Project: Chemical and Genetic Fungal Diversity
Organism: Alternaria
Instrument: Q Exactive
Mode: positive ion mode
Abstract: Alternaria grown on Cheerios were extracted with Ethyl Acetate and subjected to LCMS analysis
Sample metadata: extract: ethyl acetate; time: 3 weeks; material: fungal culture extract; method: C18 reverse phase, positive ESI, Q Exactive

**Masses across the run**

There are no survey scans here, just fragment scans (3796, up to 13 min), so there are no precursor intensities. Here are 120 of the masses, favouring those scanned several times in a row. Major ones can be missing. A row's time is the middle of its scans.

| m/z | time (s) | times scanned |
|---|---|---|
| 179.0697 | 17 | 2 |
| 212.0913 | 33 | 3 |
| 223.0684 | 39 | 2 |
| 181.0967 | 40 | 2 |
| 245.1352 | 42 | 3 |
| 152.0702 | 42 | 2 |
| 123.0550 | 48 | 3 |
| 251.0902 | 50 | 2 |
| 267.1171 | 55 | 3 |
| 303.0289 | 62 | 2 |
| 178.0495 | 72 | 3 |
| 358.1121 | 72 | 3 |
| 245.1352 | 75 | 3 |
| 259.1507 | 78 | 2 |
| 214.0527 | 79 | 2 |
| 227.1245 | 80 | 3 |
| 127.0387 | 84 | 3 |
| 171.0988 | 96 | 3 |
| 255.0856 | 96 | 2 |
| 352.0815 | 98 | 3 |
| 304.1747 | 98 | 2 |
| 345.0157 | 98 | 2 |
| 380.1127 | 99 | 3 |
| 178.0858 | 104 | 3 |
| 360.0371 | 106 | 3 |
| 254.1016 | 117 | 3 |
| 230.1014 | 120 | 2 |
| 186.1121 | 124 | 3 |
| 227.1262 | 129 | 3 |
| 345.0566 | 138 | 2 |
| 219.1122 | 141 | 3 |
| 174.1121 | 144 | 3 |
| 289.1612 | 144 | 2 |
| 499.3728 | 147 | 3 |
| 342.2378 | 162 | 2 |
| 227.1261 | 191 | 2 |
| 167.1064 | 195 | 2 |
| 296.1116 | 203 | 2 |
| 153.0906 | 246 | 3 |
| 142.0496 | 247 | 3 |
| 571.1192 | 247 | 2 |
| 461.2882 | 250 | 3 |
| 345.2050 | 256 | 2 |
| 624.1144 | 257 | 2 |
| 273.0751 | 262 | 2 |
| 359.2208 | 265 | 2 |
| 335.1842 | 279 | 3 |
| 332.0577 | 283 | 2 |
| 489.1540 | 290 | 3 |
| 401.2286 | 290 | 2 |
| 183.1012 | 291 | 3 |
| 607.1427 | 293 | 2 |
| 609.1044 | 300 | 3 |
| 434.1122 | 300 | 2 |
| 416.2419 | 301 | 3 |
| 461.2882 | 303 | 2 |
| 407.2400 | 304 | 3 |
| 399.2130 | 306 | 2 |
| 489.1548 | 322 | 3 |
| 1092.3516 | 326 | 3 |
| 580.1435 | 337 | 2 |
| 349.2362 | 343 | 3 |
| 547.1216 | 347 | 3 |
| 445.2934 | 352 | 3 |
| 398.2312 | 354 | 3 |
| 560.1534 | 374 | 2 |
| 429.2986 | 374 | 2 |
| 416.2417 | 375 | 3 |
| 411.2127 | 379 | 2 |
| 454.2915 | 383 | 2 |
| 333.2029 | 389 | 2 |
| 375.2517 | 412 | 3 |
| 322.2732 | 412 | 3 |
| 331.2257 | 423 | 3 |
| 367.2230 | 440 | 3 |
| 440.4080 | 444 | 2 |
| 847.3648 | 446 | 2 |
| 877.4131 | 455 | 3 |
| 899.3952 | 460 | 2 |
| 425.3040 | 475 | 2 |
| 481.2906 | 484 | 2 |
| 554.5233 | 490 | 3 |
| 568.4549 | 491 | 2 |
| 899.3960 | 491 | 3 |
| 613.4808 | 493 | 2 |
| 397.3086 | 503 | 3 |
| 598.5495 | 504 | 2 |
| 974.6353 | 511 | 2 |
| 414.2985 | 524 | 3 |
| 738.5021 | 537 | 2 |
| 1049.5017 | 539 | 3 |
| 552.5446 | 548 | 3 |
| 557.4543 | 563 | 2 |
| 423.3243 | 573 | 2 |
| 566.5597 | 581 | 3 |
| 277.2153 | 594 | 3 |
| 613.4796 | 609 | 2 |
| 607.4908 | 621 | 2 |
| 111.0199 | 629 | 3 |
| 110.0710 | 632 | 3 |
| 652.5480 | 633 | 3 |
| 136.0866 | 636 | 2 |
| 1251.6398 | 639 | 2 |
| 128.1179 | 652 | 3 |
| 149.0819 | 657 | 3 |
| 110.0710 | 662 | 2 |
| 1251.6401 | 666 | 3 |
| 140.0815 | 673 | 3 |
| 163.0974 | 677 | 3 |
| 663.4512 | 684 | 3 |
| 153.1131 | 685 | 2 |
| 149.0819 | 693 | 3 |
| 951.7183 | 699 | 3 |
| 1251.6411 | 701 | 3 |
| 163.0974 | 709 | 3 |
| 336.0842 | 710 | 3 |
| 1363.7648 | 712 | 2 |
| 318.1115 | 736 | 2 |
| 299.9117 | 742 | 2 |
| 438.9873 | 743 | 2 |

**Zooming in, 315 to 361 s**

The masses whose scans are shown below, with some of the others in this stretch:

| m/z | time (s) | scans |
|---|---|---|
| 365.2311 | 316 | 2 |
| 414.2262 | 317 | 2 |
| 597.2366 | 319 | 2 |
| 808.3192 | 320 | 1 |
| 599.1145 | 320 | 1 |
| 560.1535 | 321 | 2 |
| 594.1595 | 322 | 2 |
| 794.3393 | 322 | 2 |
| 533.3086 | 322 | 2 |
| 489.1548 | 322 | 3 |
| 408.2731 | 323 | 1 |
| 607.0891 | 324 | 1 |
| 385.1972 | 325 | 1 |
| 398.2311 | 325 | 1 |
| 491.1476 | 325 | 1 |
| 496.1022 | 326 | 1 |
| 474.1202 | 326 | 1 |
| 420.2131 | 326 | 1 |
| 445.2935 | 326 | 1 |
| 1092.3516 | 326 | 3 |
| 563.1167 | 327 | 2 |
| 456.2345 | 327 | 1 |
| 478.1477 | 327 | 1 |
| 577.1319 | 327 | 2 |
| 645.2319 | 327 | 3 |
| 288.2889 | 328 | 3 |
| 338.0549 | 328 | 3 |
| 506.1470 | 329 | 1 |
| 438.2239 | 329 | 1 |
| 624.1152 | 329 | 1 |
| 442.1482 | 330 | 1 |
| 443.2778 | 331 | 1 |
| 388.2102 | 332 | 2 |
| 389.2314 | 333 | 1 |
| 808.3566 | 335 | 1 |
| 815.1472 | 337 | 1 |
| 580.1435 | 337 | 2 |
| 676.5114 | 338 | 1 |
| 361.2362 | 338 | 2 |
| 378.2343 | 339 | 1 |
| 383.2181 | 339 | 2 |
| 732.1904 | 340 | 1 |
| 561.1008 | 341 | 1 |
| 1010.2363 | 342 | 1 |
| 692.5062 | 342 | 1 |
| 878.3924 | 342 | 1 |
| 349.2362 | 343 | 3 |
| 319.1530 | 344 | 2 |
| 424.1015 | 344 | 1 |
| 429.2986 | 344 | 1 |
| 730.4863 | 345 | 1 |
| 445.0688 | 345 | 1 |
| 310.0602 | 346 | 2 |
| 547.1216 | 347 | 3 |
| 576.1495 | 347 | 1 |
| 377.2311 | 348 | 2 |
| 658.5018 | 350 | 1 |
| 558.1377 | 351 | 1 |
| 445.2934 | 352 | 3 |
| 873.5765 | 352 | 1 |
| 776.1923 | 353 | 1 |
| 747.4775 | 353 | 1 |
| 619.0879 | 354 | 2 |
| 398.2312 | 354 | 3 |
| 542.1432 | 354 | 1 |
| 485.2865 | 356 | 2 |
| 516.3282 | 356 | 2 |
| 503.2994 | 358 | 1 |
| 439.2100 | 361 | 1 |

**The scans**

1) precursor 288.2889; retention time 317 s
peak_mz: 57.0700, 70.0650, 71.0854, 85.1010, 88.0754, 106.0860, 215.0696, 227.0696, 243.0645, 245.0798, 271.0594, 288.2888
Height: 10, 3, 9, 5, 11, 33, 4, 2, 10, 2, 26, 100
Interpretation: Ion formula C17H38NO2+; adduct and structure open.
Peaks: 57.0700 C4H9+; 70.0650 C4H8N+; 71.0854 C5H11+; 85.1010 C6H13+; 88.0754 C4H10NO+; 106.0860 C4H12NO2+; 288.2888 precursor
Candidates for C17H34O2 [M+NH4]+, with the chance of each: Methyl hexadecanoate, CCCCCCCCCCCCCCCC(=O)OC (29%); FA 17:0, CCCCCCCCCCCCCCCCC(=O)O (12%); something else (59%)

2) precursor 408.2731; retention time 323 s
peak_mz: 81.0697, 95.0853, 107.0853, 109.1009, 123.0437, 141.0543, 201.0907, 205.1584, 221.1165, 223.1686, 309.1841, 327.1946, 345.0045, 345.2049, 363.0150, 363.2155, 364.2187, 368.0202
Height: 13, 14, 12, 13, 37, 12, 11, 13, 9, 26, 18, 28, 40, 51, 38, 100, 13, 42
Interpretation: Ion formula probably C23H38NO5+.
Peaks: 81.0697 C6H9+; 95.0853 C7H11+; 107.0853 C8H11+; 109.1009 C8H13+; 123.0437 C7H7O2+; 141.0543 C7H9O3+; 201.0907 C13H13O2+; 205.1584 C14H21O+; 221.1165 C13H17O3+; 223.1686 C14H23O2+; 309.1841 C21H25O2+; 327.1946 C21H27O3+; 345.2049 C21H29O4+; 363.2155 C21H31O5+

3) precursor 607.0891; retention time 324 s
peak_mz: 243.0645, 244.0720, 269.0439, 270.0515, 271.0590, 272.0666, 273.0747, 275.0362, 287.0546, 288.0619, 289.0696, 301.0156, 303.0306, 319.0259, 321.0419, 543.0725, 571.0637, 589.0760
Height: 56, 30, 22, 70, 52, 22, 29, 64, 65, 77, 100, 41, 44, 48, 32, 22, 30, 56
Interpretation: Ion formula probably C30H23O12S+.
Peaks: 243.0645 C14H11O4+; 244.0720 C14H12O4+•; 269.0439 C15H9O5+; 270.0515 C15H10O5+•; 271.0590 C15H11O5+; 272.0666 C15H12O5+•; 273.0747 C15H13O5+; 275.0362 C14H11O4S+; 287.0546 C15H11O6+; 288.0619 C15H12O6+•; 289.0696 C15H13O6+; 301.0156 C15H9O5S+; 303.0306 C15H11O5S+; 319.0259 C15H11O6S+; 321.0419 C15H13O6S+; 543.0725 C29H19O9S+

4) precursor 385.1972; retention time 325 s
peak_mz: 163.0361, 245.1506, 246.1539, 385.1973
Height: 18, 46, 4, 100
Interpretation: Ion C21H30NaO5+, likely [M+Na]+ of C21H30O5; structure open.
Peaks: 163.0361 C7H8NaO3+; 245.1506 C14H22NaO2+; 385.1973 precursor
Candidates for C21H30O5 [M+Na]+, with the chance of each: Talarolutin A, CC1CC(=O)C2=C(O1)OC1(C)CCC3C(C)(C)C(O)CC(=O)C3(C)C1C2 (6%); CC1CC(=O)C2=C(O1)OC1(C)CCC3(O)C(C)(C)CCC(=O)C3(C)C1C2 (4%); something else (90%)

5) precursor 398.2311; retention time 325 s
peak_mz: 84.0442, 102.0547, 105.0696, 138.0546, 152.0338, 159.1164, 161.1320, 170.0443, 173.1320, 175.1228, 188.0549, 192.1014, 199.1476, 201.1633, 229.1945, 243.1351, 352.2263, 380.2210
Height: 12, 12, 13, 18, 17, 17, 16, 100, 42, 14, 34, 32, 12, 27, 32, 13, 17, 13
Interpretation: Ion C24H32NO4+, likely [M+H]+ of C24H31NO4; structure open.
Peaks: 84.0442 C4H6NO+; 102.0547 C4H8NO2+; 105.0696 C8H9+; 138.0546 C7H8NO2+; 152.0338 C7H6NO3+; 159.1164 C12H15+; 161.1320 C12H17+; 170.0443 C7H8NO4+; 173.1320 C13H17+; 192.1014 C11H14NO2+; 199.1476 C15H19+; 201.1633 C15H21+; 229.1945 C17H25+; 352.2263 C23H30NO2+; 380.2210 C24H30NO3+
Candidates for C24H31NO4 [M+H]+, with the chance of each: CC=CC=CC1C=CC2CC(C)CCC2C1(C)C(=O)c1c(O)[nH]c(C(C)=O)c1O (8%); Altercrasin E, CC=CC1C=C2C=CC3CC(C)CCC3C2(C)C(=O)C12C(=O)NC(C(C)O)C2=O (5%); something else (87%)

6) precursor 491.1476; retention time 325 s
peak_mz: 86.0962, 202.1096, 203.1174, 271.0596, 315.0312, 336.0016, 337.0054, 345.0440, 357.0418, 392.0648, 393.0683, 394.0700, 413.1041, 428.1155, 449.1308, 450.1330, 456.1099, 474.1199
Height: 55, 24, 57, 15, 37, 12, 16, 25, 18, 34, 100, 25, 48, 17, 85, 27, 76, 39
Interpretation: Likely metal adduct ion.

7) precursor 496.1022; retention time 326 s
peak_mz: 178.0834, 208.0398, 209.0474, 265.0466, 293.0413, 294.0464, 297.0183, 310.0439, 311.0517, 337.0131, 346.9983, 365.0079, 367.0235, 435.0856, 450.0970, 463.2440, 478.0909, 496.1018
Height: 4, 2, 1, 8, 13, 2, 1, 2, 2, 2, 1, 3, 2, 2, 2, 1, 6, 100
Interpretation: Mass differences fit H2O to 478.0909, CH2O2 to 450.0970. Tentative formulas, best first: C23H23NNaO8S+, score 0.86. The first would be C23H23NO8S as [M+Na]+. If C23H23NNaO8S+: peaks explained: 478.0909 C23H21NNaO7S+, 450.0970 C22H21NNaO6S+, 435.0856 C22H20NaO6S+, 367.0235 C17H12NaO6S+, 365.0079 C17H10NaO6S+, 337.0131 C16H10NaO5S+, 297.0183 C14H10NaO4S+, 265.0466 C14H10NaO4+, 209.0474 C7H13O5S+, 208.0398 C8H11NNaO2S+, 178.0834 C8H13NNaO2+. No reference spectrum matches.

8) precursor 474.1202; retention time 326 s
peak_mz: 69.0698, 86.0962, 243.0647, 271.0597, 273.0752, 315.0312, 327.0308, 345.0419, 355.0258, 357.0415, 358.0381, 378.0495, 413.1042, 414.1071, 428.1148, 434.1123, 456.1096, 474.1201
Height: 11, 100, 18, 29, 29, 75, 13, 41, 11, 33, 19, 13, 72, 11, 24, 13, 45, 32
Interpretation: Mass differences fit H2O to 456.1096, CH2O2 to 428.1148. Fragments with one fitting formula: 86.0962 C5H12N+, 69.0698 C5H9+. Commonly read as 86.0962 (leucine or isoleucine immonium), though other structures fit. No confident formula. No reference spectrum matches.

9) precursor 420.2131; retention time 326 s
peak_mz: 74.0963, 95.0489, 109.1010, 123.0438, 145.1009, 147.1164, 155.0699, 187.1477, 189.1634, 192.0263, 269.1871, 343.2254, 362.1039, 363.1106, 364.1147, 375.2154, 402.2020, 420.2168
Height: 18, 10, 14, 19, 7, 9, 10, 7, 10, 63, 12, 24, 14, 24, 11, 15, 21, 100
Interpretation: Appears at about the same time as scan 5, and together they fit one molecule, C24H31NO4, as [M+H]+ there and [M+Na]+ here. Without that clue: Mass differences fit H2O to 402.2020. Fragments with one fitting formula: 155.0699 C8H11O3+, 147.1164 C11H15+, 145.1009 C11H13+, 123.0438 C7H7O2+, 109.1010 C8H13+, 95.0489 C6H7O+, 74.0963 C4H12N+. No confident formula. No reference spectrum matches.

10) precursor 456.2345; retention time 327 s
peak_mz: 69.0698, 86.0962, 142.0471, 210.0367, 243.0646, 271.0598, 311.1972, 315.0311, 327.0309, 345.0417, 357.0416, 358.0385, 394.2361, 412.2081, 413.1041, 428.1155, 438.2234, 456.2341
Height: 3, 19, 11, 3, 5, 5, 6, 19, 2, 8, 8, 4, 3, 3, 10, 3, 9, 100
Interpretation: Ion C24H35NNaO6+, likely [M+Na]+ of C24H35NO6; structure open.

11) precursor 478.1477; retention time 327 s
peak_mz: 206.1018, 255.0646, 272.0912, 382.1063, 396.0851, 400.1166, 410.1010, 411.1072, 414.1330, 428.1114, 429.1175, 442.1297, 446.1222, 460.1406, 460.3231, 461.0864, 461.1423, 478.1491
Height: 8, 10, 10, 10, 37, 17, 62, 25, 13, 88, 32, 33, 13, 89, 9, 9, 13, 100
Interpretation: Ion C26H24NO8+, likely [M+H]+ of C26H23NO8; structure open.
Peaks: 255.0646 C15H11O4+; 272.0912 C15H14NO4+; 382.1063 C24H16NO4+; 396.0851 C24H14NO5+; 400.1166 C24H18NO5+; 410.1010 C25H16NO5+; 414.1330 C25H20NO5+; 428.1114 C25H18NO6+; 446.1222 C25H20NO7+; 478.1491 precursor

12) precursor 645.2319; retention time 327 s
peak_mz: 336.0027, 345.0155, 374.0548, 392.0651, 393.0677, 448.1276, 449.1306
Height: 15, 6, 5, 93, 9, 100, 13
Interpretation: Ion formula probably C33H39O13+. The selected precursor is its M+2 isotope peak.

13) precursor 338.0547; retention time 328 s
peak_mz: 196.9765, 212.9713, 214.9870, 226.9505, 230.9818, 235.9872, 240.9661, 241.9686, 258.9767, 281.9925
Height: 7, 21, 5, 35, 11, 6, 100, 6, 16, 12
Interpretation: Likely inorganic or metal-containing ion.

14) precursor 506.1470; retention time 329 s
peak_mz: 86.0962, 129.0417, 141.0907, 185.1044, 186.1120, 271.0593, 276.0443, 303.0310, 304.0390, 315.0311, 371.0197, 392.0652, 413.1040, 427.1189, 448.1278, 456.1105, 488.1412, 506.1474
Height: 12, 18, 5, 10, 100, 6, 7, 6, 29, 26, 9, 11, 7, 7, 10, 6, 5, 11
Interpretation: Fragments with one fitting formula: 141.0907 C8H13O2+, 86.0962 C5H12N+. No confident formula. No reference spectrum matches.

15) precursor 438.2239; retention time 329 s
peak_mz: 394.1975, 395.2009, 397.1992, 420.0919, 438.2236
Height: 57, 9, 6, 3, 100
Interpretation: Ion C24H33NNaO5+, likely [M+Na]+ of C24H33NO5; structure open.
Peaks: 394.1975 C22H29NNaO4+; 397.1992 C24H29O5+; 438.2236 precursor

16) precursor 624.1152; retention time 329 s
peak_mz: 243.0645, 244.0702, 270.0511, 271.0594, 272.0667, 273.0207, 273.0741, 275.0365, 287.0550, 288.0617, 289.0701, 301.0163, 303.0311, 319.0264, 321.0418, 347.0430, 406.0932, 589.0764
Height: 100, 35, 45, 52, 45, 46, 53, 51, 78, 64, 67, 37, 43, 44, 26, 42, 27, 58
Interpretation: Tentative formulas, best first: C24H27NNaO17+, score 0.24. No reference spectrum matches.

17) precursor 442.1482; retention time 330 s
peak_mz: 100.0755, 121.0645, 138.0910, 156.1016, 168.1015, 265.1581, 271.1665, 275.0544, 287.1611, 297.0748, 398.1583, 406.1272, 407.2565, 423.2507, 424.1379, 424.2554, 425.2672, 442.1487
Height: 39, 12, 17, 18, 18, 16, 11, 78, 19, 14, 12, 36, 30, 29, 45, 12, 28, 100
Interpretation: Ion formula probably C23H24NO8+.
Peaks: 100.0755 C5H10NO+; 121.0645 C8H9O+; 138.0910 C8H12NO+; 156.1016 C8H14NO2+; 168.1015 C9H14NO2+; 265.1581 C19H21O+; 275.0544 C14H11O6+; 297.0748 C17H13O5+; 398.1583 C22H24NO6+; 406.1272 C23H20NO6+; 424.1379 C23H22NO7+; 442.1487 precursor

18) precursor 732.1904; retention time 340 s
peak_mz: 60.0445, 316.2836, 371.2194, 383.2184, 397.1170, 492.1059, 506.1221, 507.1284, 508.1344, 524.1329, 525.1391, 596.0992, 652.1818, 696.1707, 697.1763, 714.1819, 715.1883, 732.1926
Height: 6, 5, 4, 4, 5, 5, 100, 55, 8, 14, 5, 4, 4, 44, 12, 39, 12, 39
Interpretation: Mass differences fit H2O to 714.1819, 2 H2O to 696.1707. Fragments with one fitting formula: 60.0445 C2H6NO+. No confident formula. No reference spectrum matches.

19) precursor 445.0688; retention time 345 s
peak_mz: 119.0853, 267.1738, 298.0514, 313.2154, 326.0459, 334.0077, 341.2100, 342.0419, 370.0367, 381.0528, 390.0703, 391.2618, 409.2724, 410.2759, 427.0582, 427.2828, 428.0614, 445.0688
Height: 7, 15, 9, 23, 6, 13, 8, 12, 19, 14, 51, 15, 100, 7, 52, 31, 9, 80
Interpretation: Mass differences fit H2O to 427.0582, CH2O2 + H2O to 381.0528, C2H5NO2 to 370.0367. Fragments with one fitting formula: 119.0853 C9H11+. No confident formula. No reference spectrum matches.

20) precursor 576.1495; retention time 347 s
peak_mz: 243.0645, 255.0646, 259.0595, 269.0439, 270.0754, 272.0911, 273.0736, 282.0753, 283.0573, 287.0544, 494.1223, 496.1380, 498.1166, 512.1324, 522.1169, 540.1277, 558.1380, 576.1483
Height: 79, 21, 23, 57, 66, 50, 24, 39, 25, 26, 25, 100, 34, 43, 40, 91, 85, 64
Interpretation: Ion C30H26NO11+, likely [M+H]+ of C30H25NO11; structure open.
Peaks: 243.0645 C14H11O4+; 255.0646 C15H11O4+; 259.0595 C14H11O5+; 269.0439 C15H9O5+; 270.0754 C15H12NO4+; 272.0911 C15H14NO4+; 282.0753 C16H12NO4+; 287.0544 C15H11O6+; 494.1223 C29H20NO7+; 496.1380 C29H22NO7+; 498.1166 C28H20NO8+; 512.1324 C29H22NO8+; 522.1169 C30H20NO8+; 540.1277 C30H22NO9+; 558.1380 C30H24NO10+; 576.1483 precursor

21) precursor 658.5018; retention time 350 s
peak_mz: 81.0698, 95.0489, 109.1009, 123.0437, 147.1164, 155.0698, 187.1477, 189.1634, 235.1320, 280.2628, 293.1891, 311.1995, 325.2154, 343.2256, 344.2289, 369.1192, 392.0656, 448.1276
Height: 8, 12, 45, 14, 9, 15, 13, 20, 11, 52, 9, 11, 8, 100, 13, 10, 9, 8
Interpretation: Tentative formulas, best first: C40H68NO6+, score 0.76. If C40H68NO6+: fragment formulas: 343.2256 C22H31O3+, 325.2154 C22H29O2+, 311.1995 C21H27O2+, 293.1891 C21H25O+, 280.2628 C18H34NO+, 235.1320 C14H19O3+, 189.1634 C14H21+, 187.1477 C14H19+, 155.0698 C8H11O3+, 147.1164 C11H15+, 123.0437 C7H7O2+, 109.1009 C8H13+, 95.0489 C6H7O+, 81.0698 C6H9+. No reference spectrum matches.

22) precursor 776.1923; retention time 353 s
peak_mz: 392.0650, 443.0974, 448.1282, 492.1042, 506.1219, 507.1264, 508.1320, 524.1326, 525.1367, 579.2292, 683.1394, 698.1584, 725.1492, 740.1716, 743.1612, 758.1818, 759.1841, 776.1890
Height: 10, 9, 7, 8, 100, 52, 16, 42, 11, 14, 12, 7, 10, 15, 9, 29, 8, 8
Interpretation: Mass differences fit H2O to 758.1818, 2 H2O to 740.1716. No confident formula. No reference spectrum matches.

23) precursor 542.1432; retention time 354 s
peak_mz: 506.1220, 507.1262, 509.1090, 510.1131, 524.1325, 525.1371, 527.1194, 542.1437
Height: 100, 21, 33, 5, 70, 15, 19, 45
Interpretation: Ion formula C30H24NO9+; adduct and structure open.
Peaks: 506.1220 C30H20NO7+; 509.1090 C29H19NO8+•; 524.1325 C30H22NO8+; 527.1194 C29H21NO9+•; 542.1437 precursor

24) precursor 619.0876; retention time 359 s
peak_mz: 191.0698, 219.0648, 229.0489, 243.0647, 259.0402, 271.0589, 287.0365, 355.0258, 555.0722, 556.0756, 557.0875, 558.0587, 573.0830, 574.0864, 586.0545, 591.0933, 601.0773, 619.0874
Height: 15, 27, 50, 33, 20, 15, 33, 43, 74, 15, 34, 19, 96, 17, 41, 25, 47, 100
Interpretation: Mass differences fit H2O to 601.0773, CO to 591.0933, CH2O2 to 573.0830, CH2O2 + H2O to 555.0722. Tentative formulas, best first: C20H25F2N2O16S+, score 0.50; C19H23F3N4O14P+, score 0.50. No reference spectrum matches.

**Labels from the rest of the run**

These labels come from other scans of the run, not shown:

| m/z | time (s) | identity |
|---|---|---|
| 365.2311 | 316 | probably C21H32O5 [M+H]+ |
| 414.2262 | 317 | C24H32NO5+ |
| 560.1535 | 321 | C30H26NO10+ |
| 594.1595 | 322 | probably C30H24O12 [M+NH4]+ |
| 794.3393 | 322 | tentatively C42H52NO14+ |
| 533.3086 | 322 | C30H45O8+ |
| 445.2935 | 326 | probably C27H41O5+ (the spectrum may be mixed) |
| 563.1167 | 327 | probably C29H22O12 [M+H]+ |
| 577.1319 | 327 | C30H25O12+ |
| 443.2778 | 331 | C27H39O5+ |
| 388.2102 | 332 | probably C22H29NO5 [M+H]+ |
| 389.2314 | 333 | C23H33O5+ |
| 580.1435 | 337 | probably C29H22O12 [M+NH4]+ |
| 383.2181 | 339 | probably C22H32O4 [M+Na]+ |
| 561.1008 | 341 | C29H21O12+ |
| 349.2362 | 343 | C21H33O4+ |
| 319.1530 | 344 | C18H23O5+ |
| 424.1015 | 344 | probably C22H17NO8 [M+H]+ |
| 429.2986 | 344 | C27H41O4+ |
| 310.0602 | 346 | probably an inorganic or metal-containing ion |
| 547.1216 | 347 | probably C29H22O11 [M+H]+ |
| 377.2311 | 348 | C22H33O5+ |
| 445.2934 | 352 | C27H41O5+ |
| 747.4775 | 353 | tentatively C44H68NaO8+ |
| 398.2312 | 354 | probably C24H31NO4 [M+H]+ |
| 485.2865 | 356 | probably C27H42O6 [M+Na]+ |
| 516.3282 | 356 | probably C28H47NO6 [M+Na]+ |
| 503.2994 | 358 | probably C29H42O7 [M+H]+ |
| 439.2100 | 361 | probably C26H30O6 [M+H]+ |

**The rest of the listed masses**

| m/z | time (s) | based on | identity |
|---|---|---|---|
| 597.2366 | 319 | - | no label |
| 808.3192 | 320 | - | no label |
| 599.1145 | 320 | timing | probably [M+Na]+ of the molecule that gives 594.1595 (C30H24O12) |
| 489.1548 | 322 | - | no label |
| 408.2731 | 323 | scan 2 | tentatively C23H38NO5+ |
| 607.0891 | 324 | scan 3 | tentatively C30H23O12S+ |
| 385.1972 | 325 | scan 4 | probably C21H30O5 [M+Na]+ |
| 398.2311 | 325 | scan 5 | probably C24H31NO4 [M+H]+ |
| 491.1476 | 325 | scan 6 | probably a metal adduct ion |
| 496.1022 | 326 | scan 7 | no label |
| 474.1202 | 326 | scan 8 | no label |
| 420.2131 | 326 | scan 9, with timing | probably [M+Na]+ of the molecule that gives 398.2311 (C24H31NO4) |
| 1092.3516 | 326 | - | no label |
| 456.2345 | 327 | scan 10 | probably C24H35NO6 [M+Na]+ |
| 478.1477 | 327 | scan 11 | probably C26H23NO8 [M+H]+ |
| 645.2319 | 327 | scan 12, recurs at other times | perhaps an isotope peak of C33H39O13+ (perhaps background, or a peak's tail) |
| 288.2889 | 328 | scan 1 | C17H38NO2+ |
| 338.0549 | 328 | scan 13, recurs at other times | probably an inorganic or metal-containing ion (perhaps background, or a peak's tail) |
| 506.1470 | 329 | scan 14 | no label |
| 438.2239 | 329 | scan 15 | probably C24H33NO5 [M+Na]+ |
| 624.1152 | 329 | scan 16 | no label |
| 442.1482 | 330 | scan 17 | tentatively C23H24NO8+ |
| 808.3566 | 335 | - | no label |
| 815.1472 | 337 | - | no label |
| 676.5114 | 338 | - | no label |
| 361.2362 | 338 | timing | probably [M+H]+ of the molecule that gives 383.2181 (C22H32O4) |
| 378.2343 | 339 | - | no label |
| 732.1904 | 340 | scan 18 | no label |
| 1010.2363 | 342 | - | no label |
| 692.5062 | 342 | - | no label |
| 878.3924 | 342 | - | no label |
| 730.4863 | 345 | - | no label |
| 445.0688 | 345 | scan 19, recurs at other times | no label (perhaps background, or a peak's tail) |
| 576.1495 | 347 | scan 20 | probably C30H25NO11 [M+H]+ |
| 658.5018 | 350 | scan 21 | no label |
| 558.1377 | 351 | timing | probably [M+H-H2O]+ of the molecule that gives 576.1495 (C30H25NO11) |
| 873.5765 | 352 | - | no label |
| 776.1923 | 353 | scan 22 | no label |
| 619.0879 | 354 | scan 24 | no label |
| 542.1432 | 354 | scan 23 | C30H24NO9+ |

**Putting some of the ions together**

- At 322 s, 2 masses probably come from one molecule, C30H24O12: 594.1595 [M+NH4]+ and 599.1145 [M+Na]+.
- At 325 s, 2 masses probably come from one molecule, C24H31NO4: 398.2311 [M+H]+ and 420.2131 [M+Na]+.
- At 339 s, 2 masses probably come from one molecule, C22H32O4: 383.2181 [M+Na]+ and 361.2362 [M+H]+.
- At 347 s, 2 masses probably come from one molecule, C30H25NO11: 576.1495 [M+H]+ and 558.1377 [M+H-H2O]+.